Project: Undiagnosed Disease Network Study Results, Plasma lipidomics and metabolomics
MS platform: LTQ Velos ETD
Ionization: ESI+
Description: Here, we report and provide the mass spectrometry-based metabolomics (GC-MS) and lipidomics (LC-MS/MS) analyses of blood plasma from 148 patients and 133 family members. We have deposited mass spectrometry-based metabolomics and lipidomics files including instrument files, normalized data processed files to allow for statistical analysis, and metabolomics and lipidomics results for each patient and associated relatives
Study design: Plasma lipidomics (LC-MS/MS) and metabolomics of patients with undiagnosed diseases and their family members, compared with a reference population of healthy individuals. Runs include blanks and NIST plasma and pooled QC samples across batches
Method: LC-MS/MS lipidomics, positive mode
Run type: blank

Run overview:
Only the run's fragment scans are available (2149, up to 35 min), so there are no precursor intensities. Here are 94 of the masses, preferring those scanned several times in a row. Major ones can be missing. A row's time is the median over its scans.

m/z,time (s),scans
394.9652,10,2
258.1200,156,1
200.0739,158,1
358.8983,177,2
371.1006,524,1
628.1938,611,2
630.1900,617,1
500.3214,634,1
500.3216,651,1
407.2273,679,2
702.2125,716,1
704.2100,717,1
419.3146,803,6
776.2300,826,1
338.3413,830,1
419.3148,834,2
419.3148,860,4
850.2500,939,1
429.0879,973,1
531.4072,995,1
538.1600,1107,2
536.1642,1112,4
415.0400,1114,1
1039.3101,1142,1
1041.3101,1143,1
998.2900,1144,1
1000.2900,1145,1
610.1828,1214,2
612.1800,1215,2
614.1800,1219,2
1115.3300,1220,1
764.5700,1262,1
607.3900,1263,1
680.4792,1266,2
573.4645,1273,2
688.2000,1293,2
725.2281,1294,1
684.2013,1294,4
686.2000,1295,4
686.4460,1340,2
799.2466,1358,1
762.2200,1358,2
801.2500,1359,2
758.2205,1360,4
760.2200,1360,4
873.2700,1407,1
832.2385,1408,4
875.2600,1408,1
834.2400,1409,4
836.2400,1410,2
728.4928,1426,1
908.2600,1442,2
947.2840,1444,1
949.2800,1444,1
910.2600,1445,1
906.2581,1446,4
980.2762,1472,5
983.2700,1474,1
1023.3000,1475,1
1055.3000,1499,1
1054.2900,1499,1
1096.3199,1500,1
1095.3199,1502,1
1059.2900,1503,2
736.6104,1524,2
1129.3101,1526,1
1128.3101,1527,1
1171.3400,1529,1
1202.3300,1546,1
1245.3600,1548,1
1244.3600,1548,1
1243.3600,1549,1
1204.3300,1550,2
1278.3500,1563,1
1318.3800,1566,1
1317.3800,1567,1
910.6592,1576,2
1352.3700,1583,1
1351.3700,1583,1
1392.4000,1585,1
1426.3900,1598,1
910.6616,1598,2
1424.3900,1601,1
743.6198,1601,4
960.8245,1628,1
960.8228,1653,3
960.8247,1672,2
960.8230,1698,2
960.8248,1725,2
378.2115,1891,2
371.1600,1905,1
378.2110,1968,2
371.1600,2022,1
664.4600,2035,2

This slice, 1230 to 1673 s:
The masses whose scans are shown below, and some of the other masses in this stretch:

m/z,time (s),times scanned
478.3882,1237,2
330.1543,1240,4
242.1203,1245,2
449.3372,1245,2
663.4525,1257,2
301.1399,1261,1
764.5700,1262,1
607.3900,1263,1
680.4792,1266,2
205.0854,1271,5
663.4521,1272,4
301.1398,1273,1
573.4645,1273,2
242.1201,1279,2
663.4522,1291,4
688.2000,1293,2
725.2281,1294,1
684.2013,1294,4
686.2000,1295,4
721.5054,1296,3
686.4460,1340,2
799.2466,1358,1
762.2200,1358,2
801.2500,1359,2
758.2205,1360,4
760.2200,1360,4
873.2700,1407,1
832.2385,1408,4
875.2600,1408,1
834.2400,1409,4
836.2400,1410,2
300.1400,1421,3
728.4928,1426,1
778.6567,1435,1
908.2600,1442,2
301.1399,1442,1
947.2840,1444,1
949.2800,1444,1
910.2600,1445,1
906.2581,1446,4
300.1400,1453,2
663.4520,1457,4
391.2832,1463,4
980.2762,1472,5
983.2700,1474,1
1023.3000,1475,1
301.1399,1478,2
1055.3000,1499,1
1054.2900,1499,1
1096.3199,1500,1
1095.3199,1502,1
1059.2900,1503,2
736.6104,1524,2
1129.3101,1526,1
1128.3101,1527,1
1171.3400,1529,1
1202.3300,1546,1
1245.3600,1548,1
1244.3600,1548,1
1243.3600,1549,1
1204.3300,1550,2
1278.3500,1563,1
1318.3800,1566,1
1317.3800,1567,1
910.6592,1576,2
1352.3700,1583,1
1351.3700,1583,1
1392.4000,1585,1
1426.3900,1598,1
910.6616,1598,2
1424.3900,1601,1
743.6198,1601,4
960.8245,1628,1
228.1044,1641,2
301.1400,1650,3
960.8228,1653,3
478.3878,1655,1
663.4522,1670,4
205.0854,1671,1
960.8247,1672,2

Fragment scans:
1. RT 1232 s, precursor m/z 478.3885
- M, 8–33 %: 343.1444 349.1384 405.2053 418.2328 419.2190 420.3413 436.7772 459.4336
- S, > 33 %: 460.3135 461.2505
Ion formula probably C29H52NO4+. This scan alone may not settle the call. Much of the strong signal is not assigned to this ion.

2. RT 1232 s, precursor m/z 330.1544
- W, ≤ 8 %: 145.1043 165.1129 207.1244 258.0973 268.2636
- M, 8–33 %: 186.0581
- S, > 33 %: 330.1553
Formula candidates: C16H28NO2S2+ 0.87. If right, neutral C16H27NO2S2, [M+H]+. If C16H28NO2S2+: assigned ions: 258.0973 C12H20NOS2+, 207.1244 C10H23S2+, 186.0581 C8H12NO2S+, 145.1043 C8H17S+.

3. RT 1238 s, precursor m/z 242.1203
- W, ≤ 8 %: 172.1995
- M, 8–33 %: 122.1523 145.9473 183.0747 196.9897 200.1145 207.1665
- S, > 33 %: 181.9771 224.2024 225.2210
Ion formula probably C12H20NO2S+. This scan alone may not settle the call. Much of the strong signal is not assigned to this ion.

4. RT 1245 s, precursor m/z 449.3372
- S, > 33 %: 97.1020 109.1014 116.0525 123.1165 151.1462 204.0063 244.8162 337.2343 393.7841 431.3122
Ion formula probably C26H45N2O4+. This scan alone may not settle the call.

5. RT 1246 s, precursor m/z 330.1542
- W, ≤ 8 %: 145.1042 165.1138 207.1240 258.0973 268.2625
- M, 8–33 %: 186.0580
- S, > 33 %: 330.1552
Formula candidates: C16H28NO2S2+ 0.63; C19H24NO2S+ 0.08. If right, neutral C16H27NO2S2, [M+H]+. If C16H28NO2S2+: fragment formulas: 258.0973 C12H20NOS2+, 207.1240 C10H23S2+, 186.0580 C8H12NO2S+, 145.1042 C8H17S+.

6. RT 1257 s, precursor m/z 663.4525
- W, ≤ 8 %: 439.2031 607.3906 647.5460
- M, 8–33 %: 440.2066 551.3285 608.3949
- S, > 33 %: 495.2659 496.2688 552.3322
[M+H]+ of C42H63O4P, probably Tris(2,4-di-tert-butylphenyl)phosphate, CC(C)(C)c1ccc(OP(=O)(Oc2ccc(C(C)(C)C)cc2C(C)(C)C)Oc2ccc(C(C)(C)C)cc2C(C)(C)C)c(C(C)(C)C)c1.
Possible structures for C42H63O4P [M+H]+ (probability):
  Tris(2,4-di-tert-butylphenyl)phosphate, CC(C)(C)c1ccc(OP(=O)(Oc2ccc(C(C)(C)C)cc2C(C)(C)C)Oc2ccc(C(C)(C)C)cc2C(C)(C)C)c(C(C)(C)C)c1 0.82
  something else 0.18
Peak formulas, by exact mass:
  608.3949 = C38H57O4P+•
  552.3322 = C34H49O4P+•
  551.3285 = C34H48O4P+
  495.2659 = C30H40O4P+
  439.2031 = C26H32O4P+

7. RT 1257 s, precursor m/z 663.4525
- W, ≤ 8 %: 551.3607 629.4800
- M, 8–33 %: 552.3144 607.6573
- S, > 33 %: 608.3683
Ion formula C42H64O4P+; adduct and structure open. This scan alone may not settle the call. Much of the strong signal is not assigned to this ion.

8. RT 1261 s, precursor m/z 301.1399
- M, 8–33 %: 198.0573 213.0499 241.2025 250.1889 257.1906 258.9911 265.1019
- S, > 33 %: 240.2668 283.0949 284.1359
Ion formula C16H22NaO4+; adduct and structure open. This ion alone may not settle the call.

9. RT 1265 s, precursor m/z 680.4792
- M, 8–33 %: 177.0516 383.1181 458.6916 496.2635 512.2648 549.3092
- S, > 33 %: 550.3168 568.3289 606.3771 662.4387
Ion formula probably C42H67NO4P+. This ion alone may not settle the call.

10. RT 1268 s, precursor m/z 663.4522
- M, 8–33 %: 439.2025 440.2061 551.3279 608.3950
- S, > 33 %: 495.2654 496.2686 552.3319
[M+H]+ of C42H63O4P, probably Tris(2,4-di-tert-butylphenyl)phosphate, CC(C)(C)c1ccc(OP(=O)(Oc2ccc(C(C)(C)C)cc2C(C)(C)C)Oc2ccc(C(C)(C)C)cc2C(C)(C)C)c(C(C)(C)C)c1. Class: Organic phosphoric acids and derivatives.
Possible structures for C42H63O4P [M+H]+ (probability):
  Tris(2,4-di-tert-butylphenyl)phosphate, CC(C)(C)c1ccc(OP(=O)(Oc2ccc(C(C)(C)C)cc2C(C)(C)C)Oc2ccc(C(C)(C)C)cc2C(C)(C)C)c(C(C)(C)C)c1 0.82
  something else 0.18
Peak formulas, by exact mass:
  608.3950 = C38H57O4P+•
  552.3319 = C34H49O4P+•
  551.3279 = C34H48O4P+
  495.2654 = C30H40O4P+
  439.2025 = C26H32O4P+

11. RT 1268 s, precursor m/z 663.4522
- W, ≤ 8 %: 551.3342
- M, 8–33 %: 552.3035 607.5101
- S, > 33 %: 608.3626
Ion formula C42H64O4P+; adduct and structure open. This scan alone may not settle the call. Much of the strong signal is not assigned to this ion.

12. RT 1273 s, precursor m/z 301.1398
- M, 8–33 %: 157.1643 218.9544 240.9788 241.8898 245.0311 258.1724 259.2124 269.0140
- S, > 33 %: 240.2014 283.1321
Ion formula C16H22NaO4+; adduct and structure open. This ion alone may not settle the call.

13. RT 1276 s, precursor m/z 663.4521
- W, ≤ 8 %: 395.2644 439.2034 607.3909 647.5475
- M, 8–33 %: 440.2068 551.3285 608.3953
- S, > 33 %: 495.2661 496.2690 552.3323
[M+H]+ of C42H63O4P, probably Tris(2,4-di-tert-butylphenyl)phosphate, CC(C)(C)c1ccc(OP(=O)(Oc2ccc(C(C)(C)C)cc2C(C)(C)C)Oc2ccc(C(C)(C)C)cc2C(C)(C)C)c(C(C)(C)C)c1. Class: Organic phosphoric acids and derivatives.
Possible structures for C42H63O4P [M+H]+ (probability):
  Tris(2,4-di-tert-butylphenyl)phosphate, CC(C)(C)c1ccc(OP(=O)(Oc2ccc(C(C)(C)C)cc2C(C)(C)C)Oc2ccc(C(C)(C)C)cc2C(C)(C)C)c(C(C)(C)C)c1 0.82
  something else 0.18
Peak formulas, by exact mass:
  608.3953 = C38H57O4P+•
  552.3323 = C34H49O4P+•
  551.3285 = C34H48O4P+
  495.2661 = C30H40O4P+
  439.2034 = C26H32O4P+

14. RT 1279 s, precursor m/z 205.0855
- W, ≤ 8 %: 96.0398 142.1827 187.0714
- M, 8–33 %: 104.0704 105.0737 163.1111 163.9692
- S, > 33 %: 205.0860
Ion formula probably C12H13O3+. This scan alone may not settle the call.

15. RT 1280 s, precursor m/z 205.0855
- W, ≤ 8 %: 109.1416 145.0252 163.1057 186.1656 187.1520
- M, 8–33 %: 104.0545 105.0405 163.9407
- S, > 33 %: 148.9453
Ion formula probably C12H13O3+. This scan alone may not settle the call. Much of the strong signal is not assigned to this ion.

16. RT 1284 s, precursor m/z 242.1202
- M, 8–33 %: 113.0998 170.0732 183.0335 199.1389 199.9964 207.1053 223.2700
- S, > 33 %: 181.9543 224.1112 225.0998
Mass differences fit H2O to 224.1112.

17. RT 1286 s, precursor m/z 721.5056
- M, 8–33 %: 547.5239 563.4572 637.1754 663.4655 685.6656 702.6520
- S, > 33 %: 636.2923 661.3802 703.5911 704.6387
Ion formula probably C38H73O12+. This scan alone may not settle the call.

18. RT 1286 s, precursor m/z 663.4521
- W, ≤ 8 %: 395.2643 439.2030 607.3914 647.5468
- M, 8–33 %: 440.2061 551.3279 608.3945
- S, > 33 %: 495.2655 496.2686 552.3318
[M+H]+ of C42H63O4P, probably Tris(2,4-di-tert-butylphenyl)phosphate, CC(C)(C)c1ccc(OP(=O)(Oc2ccc(C(C)(C)C)cc2C(C)(C)C)Oc2ccc(C(C)(C)C)cc2C(C)(C)C)c(C(C)(C)C)c1.

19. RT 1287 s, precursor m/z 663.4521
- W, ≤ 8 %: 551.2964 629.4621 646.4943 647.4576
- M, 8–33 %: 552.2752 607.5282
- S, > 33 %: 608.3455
Ion formula C42H64O4P+; adduct and structure open. This scan alone may not settle the call. Much of the strong signal is not assigned to this ion.

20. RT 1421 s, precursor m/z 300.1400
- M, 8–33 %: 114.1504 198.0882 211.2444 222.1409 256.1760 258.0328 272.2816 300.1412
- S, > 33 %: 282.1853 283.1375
Not annotated.

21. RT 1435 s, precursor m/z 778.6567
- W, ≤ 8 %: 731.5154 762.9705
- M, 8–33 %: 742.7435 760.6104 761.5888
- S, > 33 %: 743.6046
Ion formula probably C44H91NO7P+. The selected precursor is its M+2 isotope peak.

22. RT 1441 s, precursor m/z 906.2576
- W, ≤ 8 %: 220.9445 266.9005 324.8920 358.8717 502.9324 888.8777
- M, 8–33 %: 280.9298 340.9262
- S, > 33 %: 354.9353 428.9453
Reads as siloxane background ion. This scan alone may not settle the call.

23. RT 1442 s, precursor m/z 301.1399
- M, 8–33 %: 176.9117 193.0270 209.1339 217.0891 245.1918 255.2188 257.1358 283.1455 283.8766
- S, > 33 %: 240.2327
Ion formula C16H22NaO4+; adduct and structure open. This ion alone may not settle the call.

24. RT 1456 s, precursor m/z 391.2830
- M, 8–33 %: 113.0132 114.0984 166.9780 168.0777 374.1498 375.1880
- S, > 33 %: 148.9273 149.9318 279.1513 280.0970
Ion formula probably C24H39O4+. This scan alone may not settle the call. Much of the strong signal is not assigned to this ion.

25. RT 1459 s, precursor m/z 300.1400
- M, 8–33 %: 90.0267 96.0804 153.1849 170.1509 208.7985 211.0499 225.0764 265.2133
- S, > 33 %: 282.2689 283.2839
Fragments with one fitting formula: 96.0804 C6H10N+.

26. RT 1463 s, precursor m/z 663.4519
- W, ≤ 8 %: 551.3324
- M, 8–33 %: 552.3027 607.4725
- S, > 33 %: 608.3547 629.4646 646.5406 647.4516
Ion formula probably C42H64O4P+. This scan alone may not settle the call. Much of the strong signal is not assigned to this ion.

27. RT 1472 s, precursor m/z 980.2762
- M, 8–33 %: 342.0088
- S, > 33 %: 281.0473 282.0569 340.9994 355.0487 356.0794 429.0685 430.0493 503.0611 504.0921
Reads as siloxane background ion. This scan alone may not settle the call.

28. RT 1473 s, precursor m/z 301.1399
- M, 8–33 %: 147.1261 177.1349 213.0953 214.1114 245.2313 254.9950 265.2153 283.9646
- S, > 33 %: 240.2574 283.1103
Ion formula C16H22NaO4+; adduct and structure open. This ion alone may not settle the call.

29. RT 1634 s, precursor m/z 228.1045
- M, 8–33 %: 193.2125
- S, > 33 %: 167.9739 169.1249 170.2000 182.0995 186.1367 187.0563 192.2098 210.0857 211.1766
Mass differences fit CH2O2 to 182.0995.

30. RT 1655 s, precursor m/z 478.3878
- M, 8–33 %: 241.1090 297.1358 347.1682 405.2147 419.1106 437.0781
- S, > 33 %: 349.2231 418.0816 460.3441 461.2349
Ion formula probably C29H52NO4+. Much of the strong signal is not assigned to this ion.

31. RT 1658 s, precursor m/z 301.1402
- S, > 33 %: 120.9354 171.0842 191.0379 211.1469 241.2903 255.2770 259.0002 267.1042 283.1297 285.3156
Ion formula C16H22NaO4+; adduct and structure open. This ion alone may not settle the call.

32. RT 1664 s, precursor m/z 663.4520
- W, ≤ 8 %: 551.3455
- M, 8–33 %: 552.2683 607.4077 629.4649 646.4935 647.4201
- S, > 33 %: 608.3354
Ion formula C42H64O4P+; adduct and structure open. This scan alone may not settle the call. Much of the strong signal is not assigned to this ion.

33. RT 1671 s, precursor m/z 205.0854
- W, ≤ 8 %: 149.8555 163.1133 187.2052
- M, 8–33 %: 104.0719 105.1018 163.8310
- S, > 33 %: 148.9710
Ion formula C12H13O3+; adduct and structure open. This scan alone may not settle the call. Much of the strong signal is not assigned to this ion.

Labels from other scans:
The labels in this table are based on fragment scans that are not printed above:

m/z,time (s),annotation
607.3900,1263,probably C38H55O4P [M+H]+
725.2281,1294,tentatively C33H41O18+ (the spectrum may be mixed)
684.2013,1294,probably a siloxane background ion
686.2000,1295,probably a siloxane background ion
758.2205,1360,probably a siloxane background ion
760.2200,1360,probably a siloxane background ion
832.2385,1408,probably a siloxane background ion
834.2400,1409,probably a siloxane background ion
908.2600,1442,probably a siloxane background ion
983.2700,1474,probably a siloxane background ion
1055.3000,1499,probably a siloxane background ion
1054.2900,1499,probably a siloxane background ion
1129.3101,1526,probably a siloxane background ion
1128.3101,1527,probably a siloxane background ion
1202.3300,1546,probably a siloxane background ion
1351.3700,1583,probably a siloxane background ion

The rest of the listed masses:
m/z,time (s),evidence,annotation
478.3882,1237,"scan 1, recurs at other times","tentatively C29H52NO4+ (the spectrum may be mixed) (perhaps background, or a peak's tail)"
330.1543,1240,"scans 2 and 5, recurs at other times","unassigned (perhaps background, or a peak's tail)"
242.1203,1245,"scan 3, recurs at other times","tentatively C12H20NO2S+ (the spectrum may be mixed) (perhaps background, or a peak's tail)"
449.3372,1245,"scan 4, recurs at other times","tentatively C26H45N2O4+ (perhaps background, or a peak's tail)"
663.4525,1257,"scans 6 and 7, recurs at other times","likely Tris(2,4-di-tert-butylphenyl)phosphate, C42H63O4P [M+H]+, usually a lab contaminant (perhaps background, or a peak's tail)"
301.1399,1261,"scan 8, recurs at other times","probably C16H22NaO4+ (perhaps background, or a peak's tail)"
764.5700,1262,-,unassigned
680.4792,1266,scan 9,tentatively C42H67NO4P+
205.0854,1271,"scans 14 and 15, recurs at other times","tentatively C12H13O3+ (perhaps background, or a peak's tail)"
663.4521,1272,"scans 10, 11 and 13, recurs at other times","likely Tris(2,4-di-tert-butylphenyl)phosphate, C42H63O4P [M+H]+, usually a lab contaminant (perhaps background, or a peak's tail)"
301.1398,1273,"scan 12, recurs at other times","probably C16H22NaO4+ (perhaps background, or a peak's tail)"
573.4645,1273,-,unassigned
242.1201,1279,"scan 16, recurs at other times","unassigned (perhaps background, or a peak's tail)"
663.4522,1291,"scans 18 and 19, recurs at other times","likely Tris(2,4-di-tert-butylphenyl)phosphate, C42H63O4P [M+H]+, usually a lab contaminant (perhaps background, or a peak's tail)"
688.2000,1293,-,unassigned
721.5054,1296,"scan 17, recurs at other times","tentatively C38H73O12+ (perhaps background, or a peak's tail)"
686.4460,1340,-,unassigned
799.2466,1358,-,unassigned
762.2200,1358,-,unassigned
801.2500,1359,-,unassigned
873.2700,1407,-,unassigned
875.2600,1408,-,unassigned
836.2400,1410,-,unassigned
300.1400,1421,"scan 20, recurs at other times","unassigned (perhaps background, or a peak's tail)"
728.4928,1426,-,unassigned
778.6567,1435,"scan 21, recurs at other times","perhaps an isotope peak of C44H91NO7P+ (perhaps background, or a peak's tail)"
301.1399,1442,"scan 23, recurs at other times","probably C16H22NaO4+ (perhaps background, or a peak's tail)"
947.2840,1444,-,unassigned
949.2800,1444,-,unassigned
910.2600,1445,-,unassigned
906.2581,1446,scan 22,probably a siloxane background ion
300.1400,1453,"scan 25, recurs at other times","unassigned (perhaps background, or a peak's tail)"
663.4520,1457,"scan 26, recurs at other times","tentatively C42H64O4P+ (the spectrum may be mixed) (perhaps background, or a peak's tail)"
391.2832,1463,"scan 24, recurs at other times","tentatively C24H39O4+ (the spectrum may be mixed) (perhaps background, or a peak's tail)"
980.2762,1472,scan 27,probably a siloxane background ion
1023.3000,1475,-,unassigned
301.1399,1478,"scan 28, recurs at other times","probably C16H22NaO4+ (perhaps background, or a peak's tail)"
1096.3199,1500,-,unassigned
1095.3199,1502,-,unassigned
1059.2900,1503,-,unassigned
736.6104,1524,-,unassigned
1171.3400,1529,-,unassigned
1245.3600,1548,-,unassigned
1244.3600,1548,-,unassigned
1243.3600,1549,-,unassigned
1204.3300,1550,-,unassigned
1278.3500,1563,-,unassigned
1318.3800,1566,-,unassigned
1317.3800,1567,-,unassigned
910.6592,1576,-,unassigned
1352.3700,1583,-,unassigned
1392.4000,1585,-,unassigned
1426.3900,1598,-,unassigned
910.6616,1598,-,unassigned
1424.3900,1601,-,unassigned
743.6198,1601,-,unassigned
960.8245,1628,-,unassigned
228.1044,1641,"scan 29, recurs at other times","unassigned (perhaps background, or a peak's tail)"
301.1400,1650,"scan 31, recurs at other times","probably C16H22NaO4+ (perhaps background, or a peak's tail)"
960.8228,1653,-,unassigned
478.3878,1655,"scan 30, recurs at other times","tentatively C29H52NO4+ (the spectrum may be mixed) (perhaps background, or a peak's tail)"
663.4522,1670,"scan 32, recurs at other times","probably C42H64O4P+ (the spectrum may be mixed) (perhaps background, or a peak's tail)"
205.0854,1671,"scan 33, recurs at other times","probably C12H13O3+ (the spectrum may be mixed) (perhaps background, or a peak's tail)"
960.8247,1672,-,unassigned